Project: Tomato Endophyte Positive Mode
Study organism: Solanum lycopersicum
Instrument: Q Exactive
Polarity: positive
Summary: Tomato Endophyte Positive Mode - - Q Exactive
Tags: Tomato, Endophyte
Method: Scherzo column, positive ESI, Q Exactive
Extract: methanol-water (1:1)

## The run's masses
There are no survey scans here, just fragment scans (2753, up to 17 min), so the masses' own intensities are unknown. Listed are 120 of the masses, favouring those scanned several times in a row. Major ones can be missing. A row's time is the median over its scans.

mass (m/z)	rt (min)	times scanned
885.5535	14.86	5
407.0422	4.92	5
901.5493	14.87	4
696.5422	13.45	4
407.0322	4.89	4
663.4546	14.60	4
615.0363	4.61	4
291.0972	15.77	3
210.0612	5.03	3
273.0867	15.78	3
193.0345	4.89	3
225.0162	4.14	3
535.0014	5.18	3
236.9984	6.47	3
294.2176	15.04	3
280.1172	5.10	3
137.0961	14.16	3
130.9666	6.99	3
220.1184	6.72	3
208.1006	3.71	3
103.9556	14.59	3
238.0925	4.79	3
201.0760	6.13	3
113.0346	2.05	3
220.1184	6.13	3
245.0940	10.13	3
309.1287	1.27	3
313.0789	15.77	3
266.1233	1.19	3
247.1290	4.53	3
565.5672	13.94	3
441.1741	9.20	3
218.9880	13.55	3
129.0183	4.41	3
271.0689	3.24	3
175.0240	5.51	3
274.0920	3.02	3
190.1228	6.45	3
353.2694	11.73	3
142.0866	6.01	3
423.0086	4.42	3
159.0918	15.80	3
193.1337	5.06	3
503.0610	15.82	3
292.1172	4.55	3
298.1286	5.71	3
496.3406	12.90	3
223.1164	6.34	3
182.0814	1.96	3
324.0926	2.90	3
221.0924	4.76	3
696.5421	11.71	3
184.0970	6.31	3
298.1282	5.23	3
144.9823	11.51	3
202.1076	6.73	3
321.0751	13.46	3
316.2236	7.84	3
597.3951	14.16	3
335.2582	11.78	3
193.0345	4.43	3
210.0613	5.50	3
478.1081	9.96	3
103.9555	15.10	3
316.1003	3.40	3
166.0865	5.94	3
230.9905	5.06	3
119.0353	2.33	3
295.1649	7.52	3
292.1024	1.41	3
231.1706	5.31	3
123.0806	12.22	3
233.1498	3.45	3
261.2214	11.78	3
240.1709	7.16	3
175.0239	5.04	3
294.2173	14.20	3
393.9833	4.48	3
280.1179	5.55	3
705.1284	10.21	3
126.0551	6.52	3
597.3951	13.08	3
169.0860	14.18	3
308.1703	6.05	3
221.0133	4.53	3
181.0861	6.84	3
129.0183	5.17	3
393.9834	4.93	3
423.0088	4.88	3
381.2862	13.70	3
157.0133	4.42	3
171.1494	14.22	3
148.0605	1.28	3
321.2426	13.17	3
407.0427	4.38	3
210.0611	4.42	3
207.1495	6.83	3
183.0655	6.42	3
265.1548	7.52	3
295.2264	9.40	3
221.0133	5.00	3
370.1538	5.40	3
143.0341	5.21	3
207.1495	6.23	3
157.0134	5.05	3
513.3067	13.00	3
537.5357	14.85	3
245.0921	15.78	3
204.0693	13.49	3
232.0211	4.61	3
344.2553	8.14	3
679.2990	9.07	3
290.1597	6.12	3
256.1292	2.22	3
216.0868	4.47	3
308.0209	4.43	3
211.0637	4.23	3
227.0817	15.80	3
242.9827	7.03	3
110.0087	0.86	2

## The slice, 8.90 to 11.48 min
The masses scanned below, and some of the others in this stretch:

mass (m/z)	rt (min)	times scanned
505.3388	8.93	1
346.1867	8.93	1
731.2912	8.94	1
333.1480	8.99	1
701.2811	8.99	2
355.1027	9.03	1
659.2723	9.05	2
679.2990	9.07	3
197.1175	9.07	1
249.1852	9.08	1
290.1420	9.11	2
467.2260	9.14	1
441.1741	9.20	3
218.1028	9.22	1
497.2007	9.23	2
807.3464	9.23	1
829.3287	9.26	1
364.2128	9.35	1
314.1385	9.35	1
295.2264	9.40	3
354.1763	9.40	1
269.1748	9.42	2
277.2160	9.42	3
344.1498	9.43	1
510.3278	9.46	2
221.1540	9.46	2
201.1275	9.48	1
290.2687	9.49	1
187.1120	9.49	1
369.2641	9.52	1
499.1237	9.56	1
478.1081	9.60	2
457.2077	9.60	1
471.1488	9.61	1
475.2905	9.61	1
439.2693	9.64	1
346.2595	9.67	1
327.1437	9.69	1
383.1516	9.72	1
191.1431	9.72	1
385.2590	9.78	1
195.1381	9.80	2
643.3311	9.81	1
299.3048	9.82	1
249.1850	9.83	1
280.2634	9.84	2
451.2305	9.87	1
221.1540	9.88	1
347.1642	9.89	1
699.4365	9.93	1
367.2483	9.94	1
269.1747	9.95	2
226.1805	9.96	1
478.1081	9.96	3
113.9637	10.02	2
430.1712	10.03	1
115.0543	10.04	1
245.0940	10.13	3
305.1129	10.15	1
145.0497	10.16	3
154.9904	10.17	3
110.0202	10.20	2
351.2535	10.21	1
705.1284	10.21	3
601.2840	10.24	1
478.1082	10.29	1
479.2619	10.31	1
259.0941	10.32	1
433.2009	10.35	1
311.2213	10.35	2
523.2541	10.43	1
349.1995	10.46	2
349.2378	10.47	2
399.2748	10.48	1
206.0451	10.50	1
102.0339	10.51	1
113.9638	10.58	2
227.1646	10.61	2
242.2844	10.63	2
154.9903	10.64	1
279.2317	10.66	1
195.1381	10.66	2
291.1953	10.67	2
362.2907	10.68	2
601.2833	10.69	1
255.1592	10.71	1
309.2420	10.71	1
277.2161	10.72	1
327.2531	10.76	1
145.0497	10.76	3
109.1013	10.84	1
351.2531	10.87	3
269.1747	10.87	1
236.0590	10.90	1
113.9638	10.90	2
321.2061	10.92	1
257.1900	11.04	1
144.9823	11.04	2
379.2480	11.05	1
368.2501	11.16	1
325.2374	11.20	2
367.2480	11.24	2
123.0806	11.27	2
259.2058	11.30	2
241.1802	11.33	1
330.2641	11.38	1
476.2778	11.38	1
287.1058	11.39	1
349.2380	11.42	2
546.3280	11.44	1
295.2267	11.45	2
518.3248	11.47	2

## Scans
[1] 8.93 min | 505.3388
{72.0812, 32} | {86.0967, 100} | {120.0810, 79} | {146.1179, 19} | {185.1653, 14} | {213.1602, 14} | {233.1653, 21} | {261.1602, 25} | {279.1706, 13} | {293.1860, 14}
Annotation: Likely formula C27H44N4O5 ([M+H]+, ion C27H45N4O5+). Estimated probability 0.98. Likely class: Polypeptides.
Peak formulas, by exact mass:
- 293.1860 C16H25N2O3+
- 279.1706 C15H23N2O3+
- 261.1602 C15H21N2O2+
- 233.1653 C14H21N2O+
- 213.1602 C11H21N2O2+
- 185.1653 C10H21N2O+
- 146.1179 C7H16NO2+
- 120.0810 C8H10N+
- 86.0967 C5H12N+
- 72.0812 C4H10N+

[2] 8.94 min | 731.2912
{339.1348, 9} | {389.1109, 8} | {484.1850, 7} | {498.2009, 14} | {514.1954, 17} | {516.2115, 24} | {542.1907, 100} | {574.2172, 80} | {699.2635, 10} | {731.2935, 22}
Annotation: Formula C31H47N4O14P ([M+H]+), rings plus double bonds: 11. No structure assigned.
Peak formulas, by exact mass:
- 731.2935 C31H48N4O14P+ (precursor)
- 699.2635 C30H44N4O13P+
- 574.2172 C24H37N3O11P+
- 542.1907 C23H33N3O10P+
- 514.1954 C22H33N3O9P+
- 498.2009 C22H33N3O8P+
- 484.1850 C21H31N3O8P+

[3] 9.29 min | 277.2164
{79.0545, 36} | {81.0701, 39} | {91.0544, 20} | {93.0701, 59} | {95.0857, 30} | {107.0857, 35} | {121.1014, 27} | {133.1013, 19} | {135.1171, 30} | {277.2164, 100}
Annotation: FA 18:4, C18H28O2, [M+H]+ (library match). Double-bond position and branching are not determined. Compound class: fatty acid.
Peak formulas, by exact mass:
- 277.2164 C18H29O2+ (precursor)
- 135.1171 C10H15+
- 133.1013 C10H13+
- 121.1014 C9H13+
- 107.0857 C8H11+
- 95.0857 C7H11+
- 93.0701 C7H9+
- 91.0544 C7H7+
- 81.0701 C6H9+
- 79.0545 C6H7+

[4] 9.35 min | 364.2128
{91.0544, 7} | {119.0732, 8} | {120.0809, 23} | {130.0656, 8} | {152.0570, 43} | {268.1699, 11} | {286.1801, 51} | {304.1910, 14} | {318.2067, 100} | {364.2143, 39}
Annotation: Likely formula C20H29NO5 ([M+H]+, ion C20H30NO5+). Estimated probability 0.98. Likely class: Carboxylic acids and derivatives.
Peak formulas, by exact mass:
- 364.2143 C20H30NO5+ (precursor)
- 318.2067 C19H28NO3+
- 304.1910 C18H26NO3+
- 286.1801 C18H24NO2+
- 268.1699 C18H22NO+
- 130.0656 C9H8N+
- 120.0809 C8H10N+
- 91.0544 C7H7+

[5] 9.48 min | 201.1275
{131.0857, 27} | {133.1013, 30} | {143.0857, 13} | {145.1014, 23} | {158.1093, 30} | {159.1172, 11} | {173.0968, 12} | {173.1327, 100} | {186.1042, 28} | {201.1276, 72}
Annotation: Composition C14H17O+; not identified further. Estimated probability 1.00.
Peak formulas, by exact mass:
- 201.1276 C14H17O+ (precursor)
- 186.1042 C13H14O+•
- 173.1327 C13H17+
- 173.0968 C12H13O+
- 159.1172 C12H15+
- 158.1093 C12H14+•
- 145.1014 C11H13+
- 143.0857 C11H11+
- 133.1013 C10H13+
- 131.0857 C10H11+

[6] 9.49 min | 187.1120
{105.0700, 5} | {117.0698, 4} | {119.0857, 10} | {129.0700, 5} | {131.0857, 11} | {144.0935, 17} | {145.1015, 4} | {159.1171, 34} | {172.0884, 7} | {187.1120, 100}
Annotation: Composition C13H15O+; not identified further. Estimated probability 0.99.
Peak formulas, by exact mass:
- 187.1120 C13H15O+ (precursor)
- 172.0884 C12H12O+•
- 159.1171 C12H15+
- 145.1015 C11H13+
- 144.0935 C11H12+•
- 131.0857 C10H11+
- 129.0700 C10H9+
- 119.0857 C9H11+
- 117.0698 C9H9+
- 105.0700 C8H9+

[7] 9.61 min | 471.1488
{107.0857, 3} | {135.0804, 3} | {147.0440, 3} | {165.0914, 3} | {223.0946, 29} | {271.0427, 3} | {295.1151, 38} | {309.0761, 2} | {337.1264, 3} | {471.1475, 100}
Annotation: Tentative composition C19H28NaO12+. Estimated probability 0.77.
Peak formulas, by exact mass:
- 471.1475 C19H28NaO12+ (precursor)
- 337.1264 C15H22NaO7+
- 295.1151 C13H20NaO6+
- 271.0427 C9H12NaO8+
- 223.0946 C10H16NaO4+
- 165.0914 C10H13O2+
- 147.0440 C9H7O2+
- 135.0804 C9H11O+
- 107.0857 C8H11+

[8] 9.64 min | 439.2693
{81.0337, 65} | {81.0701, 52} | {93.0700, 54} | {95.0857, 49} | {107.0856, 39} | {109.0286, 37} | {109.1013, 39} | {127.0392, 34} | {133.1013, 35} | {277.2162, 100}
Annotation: Composition C24H39O7+; not identified further. Estimated probability 0.98.
Peak formulas, by exact mass:
- 277.2162 C18H29O2+
- 133.1013 C10H13+
- 127.0392 C6H7O3+
- 109.1013 C8H13+
- 109.0286 C6H5O2+
- 107.0856 C8H11+
- 95.0857 C7H11+
- 93.0700 C7H9+
- 81.0701 C6H9+
- 81.0337 C5H5O+

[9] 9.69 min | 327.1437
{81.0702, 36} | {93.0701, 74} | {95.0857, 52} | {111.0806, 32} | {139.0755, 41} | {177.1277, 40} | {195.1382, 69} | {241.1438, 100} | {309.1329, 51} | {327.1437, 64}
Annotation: Tentative composition C16H23O7+. Estimated probability 0.78.
Peak formulas, by exact mass:
- 327.1437 C16H23O7+ (precursor)
- 309.1329 C16H21O6+
- 241.1438 C13H21O4+
- 195.1382 C12H19O2+
- 177.1277 C12H17O+
- 139.0755 C8H11O2+
- 111.0806 C7H11O+
- 95.0857 C7H11+
- 93.0701 C7H9+
- 81.0702 C6H9+

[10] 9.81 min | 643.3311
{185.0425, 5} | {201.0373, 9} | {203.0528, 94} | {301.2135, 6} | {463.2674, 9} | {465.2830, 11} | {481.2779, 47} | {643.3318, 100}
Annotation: Likely formula C30H52O13 ([M+Na]+, ion C30H52NaO13+). Estimated probability 0.97.
Structure candidates for C30H52O13 [M+Na]+, most likely first:
- 0.17 CCCCCC=CCC=CCCCCCCCC(=O)OC1(OC2(CO)OC(CO)C(O)C2O)OC(CO)C(O)C(O)C1O
- 0.83 none of these
Peak formulas, by exact mass:
- 643.3318 C30H52NaO13+ (precursor)
- 481.2779 C24H42NaO8+
- 465.2830 C24H42NaO7+
- 463.2674 C24H40NaO7+
- 301.2135 C18H30NaO2+
- 203.0528 C6H12NaO6+
- 201.0373 C6H10NaO6+
- 185.0425 C6H10NaO5+

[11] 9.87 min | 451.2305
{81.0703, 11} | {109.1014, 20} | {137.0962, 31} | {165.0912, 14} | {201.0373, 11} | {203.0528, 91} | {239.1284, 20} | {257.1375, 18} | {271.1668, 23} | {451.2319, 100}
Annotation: Likely formula C22H36O8 ([M+Na]+, ion C22H36NaO8+). Estimated probability 0.95.
Peak formulas, by exact mass:
- 451.2319 C22H36NaO8+ (precursor)
- 271.1668 C16H24NaO2+
- 239.1284 C13H19O4+
- 203.0528 C6H12NaO6+
- 201.0373 C6H10NaO6+
- 165.0912 C10H13O2+
- 137.0962 C9H13O+
- 109.1014 C8H13+
- 81.0703 C6H9+

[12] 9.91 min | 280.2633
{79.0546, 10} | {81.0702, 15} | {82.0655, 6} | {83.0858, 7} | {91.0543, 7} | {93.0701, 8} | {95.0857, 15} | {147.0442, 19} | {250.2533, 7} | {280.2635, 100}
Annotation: Tentative composition C18H34NO+. Estimated probability 0.85.
Peak formulas, by exact mass:
- 280.2635 C18H34NO+ (precursor)
- 250.2533 C17H32N+
- 95.0857 C7H11+
- 93.0701 C7H9+
- 91.0543 C7H7+
- 83.0858 C6H11+
- 82.0655 C5H8N+
- 81.0702 C6H9+
- 79.0546 C6H7+

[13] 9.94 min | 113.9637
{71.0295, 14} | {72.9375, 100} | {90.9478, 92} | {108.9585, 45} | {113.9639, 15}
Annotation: Reads as iron adduct ion (FeC2H4NO+). Estimated probability 0.97.

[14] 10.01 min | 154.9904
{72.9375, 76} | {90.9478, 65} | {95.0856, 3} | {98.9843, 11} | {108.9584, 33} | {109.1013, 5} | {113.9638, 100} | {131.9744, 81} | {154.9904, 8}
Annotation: Reads as inorganic or metal-containing ion. Estimated probability 0.80.

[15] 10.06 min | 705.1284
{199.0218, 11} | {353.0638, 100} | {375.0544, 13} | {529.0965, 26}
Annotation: Composition C29H30NaO19+; not identified further. Estimated probability 0.98. Likely class: Flavonoids.
Peak formulas, by exact mass:
- 529.0965 C23H22NaO13+
- 375.0544 C12H16NaO12+
- 353.0638 C17H14NaO7+
- 199.0218 C6H8NaO6+

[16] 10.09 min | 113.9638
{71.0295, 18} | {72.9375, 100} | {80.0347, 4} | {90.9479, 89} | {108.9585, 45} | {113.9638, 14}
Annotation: Reads as iron adduct ion (FeC2H4NO+). Estimated probability 0.97.

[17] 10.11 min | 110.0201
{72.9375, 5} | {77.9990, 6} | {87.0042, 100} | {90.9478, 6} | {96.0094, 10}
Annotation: Reads as inorganic or metal-containing ion. Estimated probability 0.92.

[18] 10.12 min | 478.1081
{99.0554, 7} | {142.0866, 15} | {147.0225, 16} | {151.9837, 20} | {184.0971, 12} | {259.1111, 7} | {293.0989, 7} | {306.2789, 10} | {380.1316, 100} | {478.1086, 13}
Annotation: Mass differences fit H3PO4 to 380.1316. Low-mass fragments fit 142.0866 C7H12NO2+, 99.0554 C4H7N2O+.

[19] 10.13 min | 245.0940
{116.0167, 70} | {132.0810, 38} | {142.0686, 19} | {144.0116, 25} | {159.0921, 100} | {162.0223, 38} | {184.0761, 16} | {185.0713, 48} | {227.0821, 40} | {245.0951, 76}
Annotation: Low-mass fragments fit 159.0921 C10H11N2+, 132.0810 C9H10N+. Commonly read as 159.0921 (tryptophan immonium), though other structures fit.

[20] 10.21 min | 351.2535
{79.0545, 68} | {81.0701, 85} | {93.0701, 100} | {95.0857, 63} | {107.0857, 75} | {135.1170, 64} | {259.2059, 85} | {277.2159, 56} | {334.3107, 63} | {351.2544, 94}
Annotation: Likely formula C21H34O4 ([M+H]+, ion C21H35O4+). Estimated probability 0.90.
Peak formulas, by exact mass:
- 351.2544 C21H35O4+ (precursor)
- 277.2159 C18H29O2+
- 259.2059 C18H27O+
- 135.1170 C10H15+
- 107.0857 C8H11+
- 95.0857 C7H11+
- 93.0701 C7H9+
- 81.0701 C6H9+
- 79.0545 C6H7+

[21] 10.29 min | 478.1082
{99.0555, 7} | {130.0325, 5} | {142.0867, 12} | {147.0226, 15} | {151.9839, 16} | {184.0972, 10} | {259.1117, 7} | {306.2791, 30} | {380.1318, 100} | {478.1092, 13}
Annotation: Mass differences fit H3PO4 to 380.1318. Low-mass fragments fit 142.0867 C7H12NO2+, 99.0555 C4H7N2O+.

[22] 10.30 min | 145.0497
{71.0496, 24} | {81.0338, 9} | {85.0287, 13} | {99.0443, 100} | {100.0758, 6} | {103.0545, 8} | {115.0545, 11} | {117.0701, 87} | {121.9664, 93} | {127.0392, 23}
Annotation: Composition C6H9O4+; not identified further.

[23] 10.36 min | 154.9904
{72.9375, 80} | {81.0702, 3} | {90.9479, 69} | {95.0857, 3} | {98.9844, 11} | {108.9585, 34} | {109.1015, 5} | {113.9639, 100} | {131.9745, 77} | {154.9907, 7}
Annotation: Reads as inorganic or metal-containing ion. Estimated probability 0.80.

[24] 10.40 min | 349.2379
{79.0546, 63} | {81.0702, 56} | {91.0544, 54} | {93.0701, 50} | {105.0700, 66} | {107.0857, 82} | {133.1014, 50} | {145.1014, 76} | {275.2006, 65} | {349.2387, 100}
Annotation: Tentatively the lipid MG 18:4;O (C21H34O5, [M+H-H2O]+). Estimated probability 0.58.
Peak formulas, by exact mass:
- 349.2387 C21H33O4+ (precursor)
- 275.2006 C18H27O2+
- 145.1014 C11H13+
- 133.1014 C10H13+
- 107.0857 C8H11+
- 105.0700 C8H9+
- 93.0701 C7H9+
- 91.0544 C7H7+
- 81.0702 C6H9+
- 79.0546 C6H7+

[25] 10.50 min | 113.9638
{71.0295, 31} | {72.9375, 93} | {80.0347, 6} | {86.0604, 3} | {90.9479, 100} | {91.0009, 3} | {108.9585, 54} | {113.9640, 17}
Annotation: Reads as iron adduct ion (FeC2H4NO+). Estimated probability 0.97.

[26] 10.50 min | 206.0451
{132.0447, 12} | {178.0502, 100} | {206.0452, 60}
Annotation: Composition C10H8NO4+; not identified further. Estimated probability 0.99.
Structure candidates for C10H7NO4 [M+H]+, most likely first:
- 0.21 xanthurenic acid, O=C(O)c1cc(O)c2cccc(O)c2n1
- 0.79 none of these
Peak formulas, by exact mass:
- 206.0452 C10H8NO4+ (precursor)
- 178.0502 C9H8NO3+
- 132.0447 C8H6NO+

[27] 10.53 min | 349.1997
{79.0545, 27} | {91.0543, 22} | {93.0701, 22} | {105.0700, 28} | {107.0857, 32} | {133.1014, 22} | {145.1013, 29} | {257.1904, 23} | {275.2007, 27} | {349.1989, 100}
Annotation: Likely formula C18H30O5 ([M+Na]+, ion C18H30NaO5+). Estimated probability 0.80.
Peak formulas, by exact mass:
- 349.1989 C18H30NaO5+ (precursor)
- 275.2007 C18H27O2+
- 257.1904 C18H25O+
- 145.1013 C11H13+
- 133.1014 C10H13+
- 107.0857 C8H11+
- 105.0700 C8H9+
- 93.0701 C7H9+
- 91.0543 C7H7+
- 79.0545 C6H7+

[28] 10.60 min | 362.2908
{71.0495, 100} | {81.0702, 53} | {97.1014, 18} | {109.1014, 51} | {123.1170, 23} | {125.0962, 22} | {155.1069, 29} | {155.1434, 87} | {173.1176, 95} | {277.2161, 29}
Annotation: Tentatively the lipid FA 19:1;O3 (C19H36O5, [M+NH4]+). Estimated probability 0.64.
Peak formulas, by exact mass:
- 277.2161 C18H29O2+
- 173.1176 C9H17O3+
- 155.1434 C10H19O+
- 155.1069 C9H15O2+
- 125.0962 C8H13O+
- 123.1170 C9H15+
- 109.1014 C8H13+
- 97.1014 C7H13+
- 81.0702 C6H9+
- 71.0495 C4H7O+

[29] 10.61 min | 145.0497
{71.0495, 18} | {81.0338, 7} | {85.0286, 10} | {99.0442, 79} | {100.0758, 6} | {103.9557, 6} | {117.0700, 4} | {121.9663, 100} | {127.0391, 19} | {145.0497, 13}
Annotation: Composition C6H9O4+; not identified further. Estimated probability 1.00.
Peak formulas, by exact mass:
- 145.0497 C6H9O4+ (precursor)
- 127.0391 C6H7O3+
- 99.0442 C5H7O2+
- 85.0286 C4H5O2+
- 81.0338 C5H5O+
- 71.0495 C4H7O+

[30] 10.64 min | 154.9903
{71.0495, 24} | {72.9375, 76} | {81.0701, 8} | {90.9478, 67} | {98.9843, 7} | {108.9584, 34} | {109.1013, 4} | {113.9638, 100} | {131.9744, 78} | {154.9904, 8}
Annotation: Reads as inorganic or metal-containing ion. Estimated probability 0.80.

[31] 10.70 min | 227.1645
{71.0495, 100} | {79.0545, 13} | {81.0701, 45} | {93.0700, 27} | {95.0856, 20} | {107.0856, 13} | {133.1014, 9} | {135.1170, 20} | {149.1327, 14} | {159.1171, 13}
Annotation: Composition C13H23O3+; not identified further. Estimated probability 1.00.
Peak formulas, by exact mass:
- 159.1171 C12H15+
- 149.1327 C11H17+
- 135.1170 C10H15+
- 133.1014 C10H13+
- 107.0856 C8H11+
- 95.0856 C7H11+
- 93.0700 C7H9+
- 81.0701 C6H9+
- 79.0545 C6H7+
- 71.0495 C4H7O+

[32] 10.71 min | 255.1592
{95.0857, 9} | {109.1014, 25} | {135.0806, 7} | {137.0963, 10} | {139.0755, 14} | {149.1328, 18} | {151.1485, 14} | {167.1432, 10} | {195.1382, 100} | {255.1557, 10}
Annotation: Likely formula C14H22O4 ([M+H]+, ion C14H23O4+). Estimated probability 0.90.
Peak formulas, by exact mass:
- 195.1382 C12H19O2+
- 167.1432 C11H19O+
- 151.1485 C11H19+
- 149.1328 C11H17+
- 139.0755 C8H11O2+
- 137.0963 C9H13O+
- 135.0806 C9H11O+
- 109.1014 C8H13+
- 95.0857 C7H11+

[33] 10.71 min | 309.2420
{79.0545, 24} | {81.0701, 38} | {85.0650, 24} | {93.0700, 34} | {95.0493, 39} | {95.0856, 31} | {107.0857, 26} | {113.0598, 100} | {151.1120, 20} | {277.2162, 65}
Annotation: Comes out with scan 28, and together they fit one molecule, C19H36O5, as [M+NH4]+ there and [M+H-2H2O]+ here. So this ion is probably C19H33O3+.
Peak formulas, by exact mass:
- 277.2162 C18H29O2+
- 151.1120 C10H15O+
- 107.0857 C8H11+
- 95.0856 C7H11+
- 95.0493 C6H7O+
- 93.0700 C7H9+
- 81.0701 C6H9+
- 79.0545 C6H7+

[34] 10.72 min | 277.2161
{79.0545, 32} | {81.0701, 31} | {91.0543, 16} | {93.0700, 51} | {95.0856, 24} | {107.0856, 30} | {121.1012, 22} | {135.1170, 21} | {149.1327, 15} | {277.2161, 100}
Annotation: Composition C18H29O2+; not identified further. Estimated probability 1.00.
Peak formulas, by exact mass:
- 277.2161 C18H29O2+ (precursor)
- 149.1327 C11H17+
- 135.1170 C10H15+
- 121.1012 C9H13+
- 107.0856 C8H11+
- 95.0856 C7H11+
- 93.0700 C7H9+
- 91.0543 C7H7+
- 81.0701 C6H9+
- 79.0545 C6H7+

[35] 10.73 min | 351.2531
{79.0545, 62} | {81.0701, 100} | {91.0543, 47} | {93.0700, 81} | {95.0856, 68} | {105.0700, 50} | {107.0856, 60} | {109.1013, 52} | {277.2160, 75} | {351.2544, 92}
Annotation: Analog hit: FA 18:3;O | [M+H]+ | delta +56.0262 | +C3H4O. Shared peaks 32, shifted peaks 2. Formula C21H34O4, [M+H]+. The link is tentative.
Peak formulas, by exact mass:
- 351.2544 C21H35O4+ (precursor)
- 277.2160 C18H29O2+
- 109.1013 C8H13+
- 107.0856 C8H11+
- 105.0700 C8H9+
- 95.0856 C7H11+
- 93.0700 C7H9+
- 91.0543 C7H7+
- 81.0701 C6H9+
- 79.0545 C6H7+

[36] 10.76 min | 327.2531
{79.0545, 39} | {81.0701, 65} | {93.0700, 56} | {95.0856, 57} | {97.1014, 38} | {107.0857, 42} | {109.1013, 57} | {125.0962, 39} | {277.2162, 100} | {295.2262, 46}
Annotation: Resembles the [M+H]+ spectrum of methyl (2E,6E,10R)-10,11-dihydroxy-3,7,11-trimethyldodeca-2,6-dienoate (COC(=O)C=C(C)CCC=C(C)CCC(O)C(C)(C)O, m/z 285.2060); the precursor differs by +C3H6. (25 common, 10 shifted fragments) Likely C19H34O4, observed as [M+H]+. Treat the relationship as a lead only.
Peak formulas, by exact mass:
- 295.2262 C18H31O3+
- 277.2162 C18H29O2+
- 125.0962 C8H13O+
- 109.1013 C8H13+
- 107.0857 C8H11+
- 97.1014 C7H13+
- 95.0856 C7H11+
- 93.0700 C7H9+
- 81.0701 C6H9+
- 79.0545 C6H7+

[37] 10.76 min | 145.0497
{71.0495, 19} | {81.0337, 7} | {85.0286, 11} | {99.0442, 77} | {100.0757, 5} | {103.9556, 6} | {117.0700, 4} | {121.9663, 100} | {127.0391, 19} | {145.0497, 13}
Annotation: Composition C6H9O4+; not identified further. Estimated probability 1.00.
Peak formulas, by exact mass:
- 145.0497 C6H9O4+ (precursor)
- 127.0391 C6H7O3+
- 99.0442 C5H7O2+
- 85.0286 C4H5O2+
- 81.0337 C5H5O+
- 71.0495 C4H7O+

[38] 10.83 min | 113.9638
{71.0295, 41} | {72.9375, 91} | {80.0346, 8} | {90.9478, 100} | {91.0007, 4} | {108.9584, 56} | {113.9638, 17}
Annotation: Reads as iron adduct ion (FeC2H4NO+). Estimated probability 0.97.

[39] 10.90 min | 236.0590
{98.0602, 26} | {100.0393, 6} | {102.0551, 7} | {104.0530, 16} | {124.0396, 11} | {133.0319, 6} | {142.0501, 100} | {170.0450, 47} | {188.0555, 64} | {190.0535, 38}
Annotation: Likely formula C8H13NO5S ([M+H]+, ion C8H14NO5S+). Estimated probability 1.00. Likely class: Carboxylic acids and derivatives.
Structure candidates for C8H13NO5S [M+H]+, most likely first:
- 0.14 2-[(2-carboxyacetyl)amino]-4-methylsulfanylbutanoic acid, CSCCC(NC(=O)CC(=O)O)C(=O)O (in silico)
- 0.03 CSCC(NC(=O)C(C)C(=O)O)C(=O)O
- 0.83 none of these
Peak formulas, by exact mass:
- 190.0535 C7H12NO3S+
- 188.0555 C7H10NO5+
- 170.0450 C7H8NO4+
- 142.0501 C6H8NO3+
- 133.0319 C5H9O2S+
- 124.0396 C6H6NO2+
- 104.0530 C4H10NS+
- 102.0551 C4H8NO2+
- 100.0393 C4H6NO2+
- 98.0602 C5H8NO+

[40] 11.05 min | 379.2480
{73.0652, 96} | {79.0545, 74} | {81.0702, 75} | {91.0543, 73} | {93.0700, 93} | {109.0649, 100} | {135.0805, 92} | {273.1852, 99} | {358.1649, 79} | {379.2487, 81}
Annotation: Composition C22H35O5+; not identified further. Estimated probability 1.00.
Peak formulas, by exact mass:
- 379.2487 C22H35O5+ (precursor)
- 273.1852 C18H25O2+
- 135.0805 C9H11O+
- 109.0649 C7H9O+
- 93.0700 C7H9+
- 91.0543 C7H7+
- 81.0702 C6H9+
- 79.0545 C6H7+
- 73.0652 C4H9O+

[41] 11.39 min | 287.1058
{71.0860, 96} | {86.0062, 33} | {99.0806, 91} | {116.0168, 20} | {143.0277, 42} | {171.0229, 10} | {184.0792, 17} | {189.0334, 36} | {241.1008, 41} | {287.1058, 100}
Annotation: Likely formula C12H18N2O4S ([M+H]+, ion C12H19N2O4S+). Estimated probability 0.74.
Structure candidates for C12H18N2O4S [M+H]+, most likely first:
- 0.12 CCCCCC(=O)C1=NC(C(=O)NCC(=O)O)CS1 (in silico)
- 0.88 none of these
Peak formulas, by exact mass:
- 287.1058 C12H19N2O4S+ (precursor)
- 241.1008 C11H17N2O2S+
- 189.0334 C6H9N2O3S+
- 184.0792 C9H14NOS+
- 171.0229 C6H7N2O2S+
- 143.0277 C5H7N2OS+
- 116.0168 C4H6NOS+
- 99.0806 C6H11O+
- 86.0062 C3H4NS+
- 71.0860 C5H11+

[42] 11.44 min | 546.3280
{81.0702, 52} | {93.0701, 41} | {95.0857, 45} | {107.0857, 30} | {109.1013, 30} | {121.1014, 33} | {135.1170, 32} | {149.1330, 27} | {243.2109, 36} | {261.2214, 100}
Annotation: Likely formula C27H44O10 ([M+NH4]+, ion C27H48NO10+). Estimated probability 0.99. Likely class: Fatty Acyls.
Structure candidates for C27H44O10 [M+NH4]+, most likely first:
- 0.13 CCC=CCC=CCC=CCCCCCCCC(=O)OCC(O)COC1OC(C(=O)O)C(O)C(O)C1O (in silico)
- 0.87 none of these
Peak formulas, by exact mass:
- 261.2214 C18H29O+
- 243.2109 C18H27+
- 149.1330 C11H17+
- 135.1170 C10H15+
- 121.1014 C9H13+
- 109.1013 C8H13+
- 107.0857 C8H11+
- 95.0857 C7H11+
- 93.0701 C7H9+
- 81.0702 C6H9+

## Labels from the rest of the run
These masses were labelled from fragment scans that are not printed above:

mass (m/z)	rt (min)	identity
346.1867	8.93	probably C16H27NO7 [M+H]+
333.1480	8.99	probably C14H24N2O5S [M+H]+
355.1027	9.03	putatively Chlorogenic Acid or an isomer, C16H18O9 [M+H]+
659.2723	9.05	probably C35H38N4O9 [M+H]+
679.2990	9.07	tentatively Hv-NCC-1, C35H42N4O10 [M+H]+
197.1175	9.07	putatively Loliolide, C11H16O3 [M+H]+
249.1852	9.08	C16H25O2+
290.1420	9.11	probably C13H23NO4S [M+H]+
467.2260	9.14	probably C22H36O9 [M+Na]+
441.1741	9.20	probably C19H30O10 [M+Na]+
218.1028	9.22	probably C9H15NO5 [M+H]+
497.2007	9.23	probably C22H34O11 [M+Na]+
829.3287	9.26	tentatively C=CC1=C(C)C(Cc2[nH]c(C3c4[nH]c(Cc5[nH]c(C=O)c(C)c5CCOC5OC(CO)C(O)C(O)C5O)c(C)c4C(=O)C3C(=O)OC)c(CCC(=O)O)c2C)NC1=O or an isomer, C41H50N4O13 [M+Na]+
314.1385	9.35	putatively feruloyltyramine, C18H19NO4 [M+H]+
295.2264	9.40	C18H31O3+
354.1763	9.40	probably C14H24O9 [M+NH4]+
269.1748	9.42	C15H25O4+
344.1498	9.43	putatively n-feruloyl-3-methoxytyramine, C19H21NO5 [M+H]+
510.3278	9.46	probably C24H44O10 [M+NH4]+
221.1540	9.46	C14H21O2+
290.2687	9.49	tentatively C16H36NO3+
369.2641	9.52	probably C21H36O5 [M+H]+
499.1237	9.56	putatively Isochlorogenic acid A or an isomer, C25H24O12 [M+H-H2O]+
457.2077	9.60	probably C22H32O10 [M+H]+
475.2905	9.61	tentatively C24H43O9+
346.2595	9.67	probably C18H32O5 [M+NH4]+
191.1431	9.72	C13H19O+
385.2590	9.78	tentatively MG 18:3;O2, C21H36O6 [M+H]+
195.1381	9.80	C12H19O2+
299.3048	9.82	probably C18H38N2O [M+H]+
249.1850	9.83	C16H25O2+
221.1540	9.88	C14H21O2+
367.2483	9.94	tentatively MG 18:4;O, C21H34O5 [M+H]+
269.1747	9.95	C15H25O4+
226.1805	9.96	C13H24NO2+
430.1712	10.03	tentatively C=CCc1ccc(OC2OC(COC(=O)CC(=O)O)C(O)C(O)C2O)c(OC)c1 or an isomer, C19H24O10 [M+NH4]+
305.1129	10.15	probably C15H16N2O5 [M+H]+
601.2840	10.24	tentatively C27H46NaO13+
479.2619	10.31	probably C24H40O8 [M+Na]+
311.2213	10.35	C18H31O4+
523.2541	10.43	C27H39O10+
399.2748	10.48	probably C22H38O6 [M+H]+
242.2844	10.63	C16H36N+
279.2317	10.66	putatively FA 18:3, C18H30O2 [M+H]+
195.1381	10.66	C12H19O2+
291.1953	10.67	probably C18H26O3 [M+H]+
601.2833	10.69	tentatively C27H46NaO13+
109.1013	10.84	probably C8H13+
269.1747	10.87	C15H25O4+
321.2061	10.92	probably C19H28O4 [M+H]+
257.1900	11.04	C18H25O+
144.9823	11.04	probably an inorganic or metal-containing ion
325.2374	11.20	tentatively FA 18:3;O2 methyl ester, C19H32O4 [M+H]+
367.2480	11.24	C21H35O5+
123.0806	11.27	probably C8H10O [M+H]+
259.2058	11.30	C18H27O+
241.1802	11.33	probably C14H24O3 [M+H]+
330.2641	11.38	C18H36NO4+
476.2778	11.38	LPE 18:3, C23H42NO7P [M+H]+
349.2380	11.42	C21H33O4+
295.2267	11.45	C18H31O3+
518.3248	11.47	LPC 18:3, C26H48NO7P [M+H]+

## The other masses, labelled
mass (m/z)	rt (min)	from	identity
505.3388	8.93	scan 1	probably C27H44N4O5 [M+H]+
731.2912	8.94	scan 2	probably C31H47N4O14P [M+H]+
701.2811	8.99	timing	probably [M+Na]+ of the molecule that gives 679.2990 (tentatively Hv-NCC-1)
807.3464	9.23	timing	probably [M+H]+ of the molecule that gives 829.3287 (C41H50N4O13)
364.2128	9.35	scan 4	probably C20H29NO5 [M+H]+
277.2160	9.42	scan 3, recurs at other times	putatively FA 18:4, C18H28O2 [M+H]+ (perhaps background, or a peak's tail)
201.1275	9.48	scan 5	C14H17O+
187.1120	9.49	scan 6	C13H15O+
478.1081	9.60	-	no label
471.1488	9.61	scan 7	tentatively C19H28NaO12+
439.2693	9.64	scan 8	C24H39O7+
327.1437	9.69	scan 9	tentatively C16H23O7+
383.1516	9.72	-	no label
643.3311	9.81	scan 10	probably C30H52O13 [M+Na]+
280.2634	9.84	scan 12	tentatively C18H34NO+
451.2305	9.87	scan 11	probably C22H36O8 [M+Na]+
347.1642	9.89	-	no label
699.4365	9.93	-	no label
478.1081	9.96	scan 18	no label
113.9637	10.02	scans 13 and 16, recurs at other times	probably an iron adduct ion (perhaps background, or a peak's tail)
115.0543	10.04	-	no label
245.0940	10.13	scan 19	no label
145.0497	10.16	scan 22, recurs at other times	probably C6H9O4+ (perhaps background, or a peak's tail)
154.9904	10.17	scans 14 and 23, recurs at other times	probably an inorganic or metal-containing ion (perhaps background, or a peak's tail)
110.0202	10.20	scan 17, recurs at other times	probably an inorganic or metal-containing ion (perhaps background, or a peak's tail)
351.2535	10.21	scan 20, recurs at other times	probably C21H34O4 [M+H]+ (perhaps background, or a peak's tail)
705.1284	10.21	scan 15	C29H30NaO19+
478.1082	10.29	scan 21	no label
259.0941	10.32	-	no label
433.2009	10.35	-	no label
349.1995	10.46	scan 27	probably C18H30O5 [M+Na]+
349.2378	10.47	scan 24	tentatively MG 18:4;O, C21H34O5 [M+H-H2O]+
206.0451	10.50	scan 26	C10H8NO4+
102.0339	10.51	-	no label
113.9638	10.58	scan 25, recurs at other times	probably an iron adduct ion (perhaps background, or a peak's tail)
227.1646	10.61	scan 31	C13H23O3+
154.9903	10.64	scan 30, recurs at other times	probably an inorganic or metal-containing ion (perhaps background, or a peak's tail)
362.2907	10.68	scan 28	tentatively FA 19:1;O3, C19H36O5 [M+NH4]+
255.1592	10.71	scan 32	probably C14H22O4 [M+H]+
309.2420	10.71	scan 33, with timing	probably [M+H-2H2O]+ of the molecule that gives 362.2907 (tentatively FA 19:1;O3)
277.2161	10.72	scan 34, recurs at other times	C18H29O2+ (perhaps background, or a peak's tail)
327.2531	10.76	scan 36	probably C19H34O4 [M+H]+
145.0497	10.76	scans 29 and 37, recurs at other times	C6H9O4+ (perhaps background, or a peak's tail)
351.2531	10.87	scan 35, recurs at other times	probably C21H34O4 [M+H]+ (perhaps background, or a peak's tail)
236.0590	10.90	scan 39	probably C8H13NO5S [M+H]+
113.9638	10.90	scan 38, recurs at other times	probably an iron adduct ion (perhaps background, or a peak's tail)
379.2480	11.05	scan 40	C22H35O5+
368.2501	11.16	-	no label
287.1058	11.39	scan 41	probably C12H18N2O4S [M+H]+
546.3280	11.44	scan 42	probably C27H44O10 [M+NH4]+

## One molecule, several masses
- At 9.07 min, 2 masses probably come from one molecule, tentatively Hv-NCC-1 (C35H42N4O10): 679.2990 [M+H]+ and 701.2811 [M+Na]+.
- At 9.26 min, 2 masses probably come from one molecule, tentatively C=CC1=C(C)C(Cc2[nH]c(C3c4[nH]c(Cc5[nH]c(C=O)c(C)c5CCOC5OC(CO)C(O)C(O)C5O)c(C)c4C(=O)C3C(=O)OC)c(CCC(=O)O)c2C)NC1=O or an isomer (C41H50N4O13): 829.3287 [M+Na]+ and 807.3464 [M+H]+.
- At 10.68 min, 2 masses probably come from one molecule, tentatively FA 19:1;O3 (C19H36O5): 362.2907 [M+NH4]+ and 309.2420 [M+H-2H2O]+.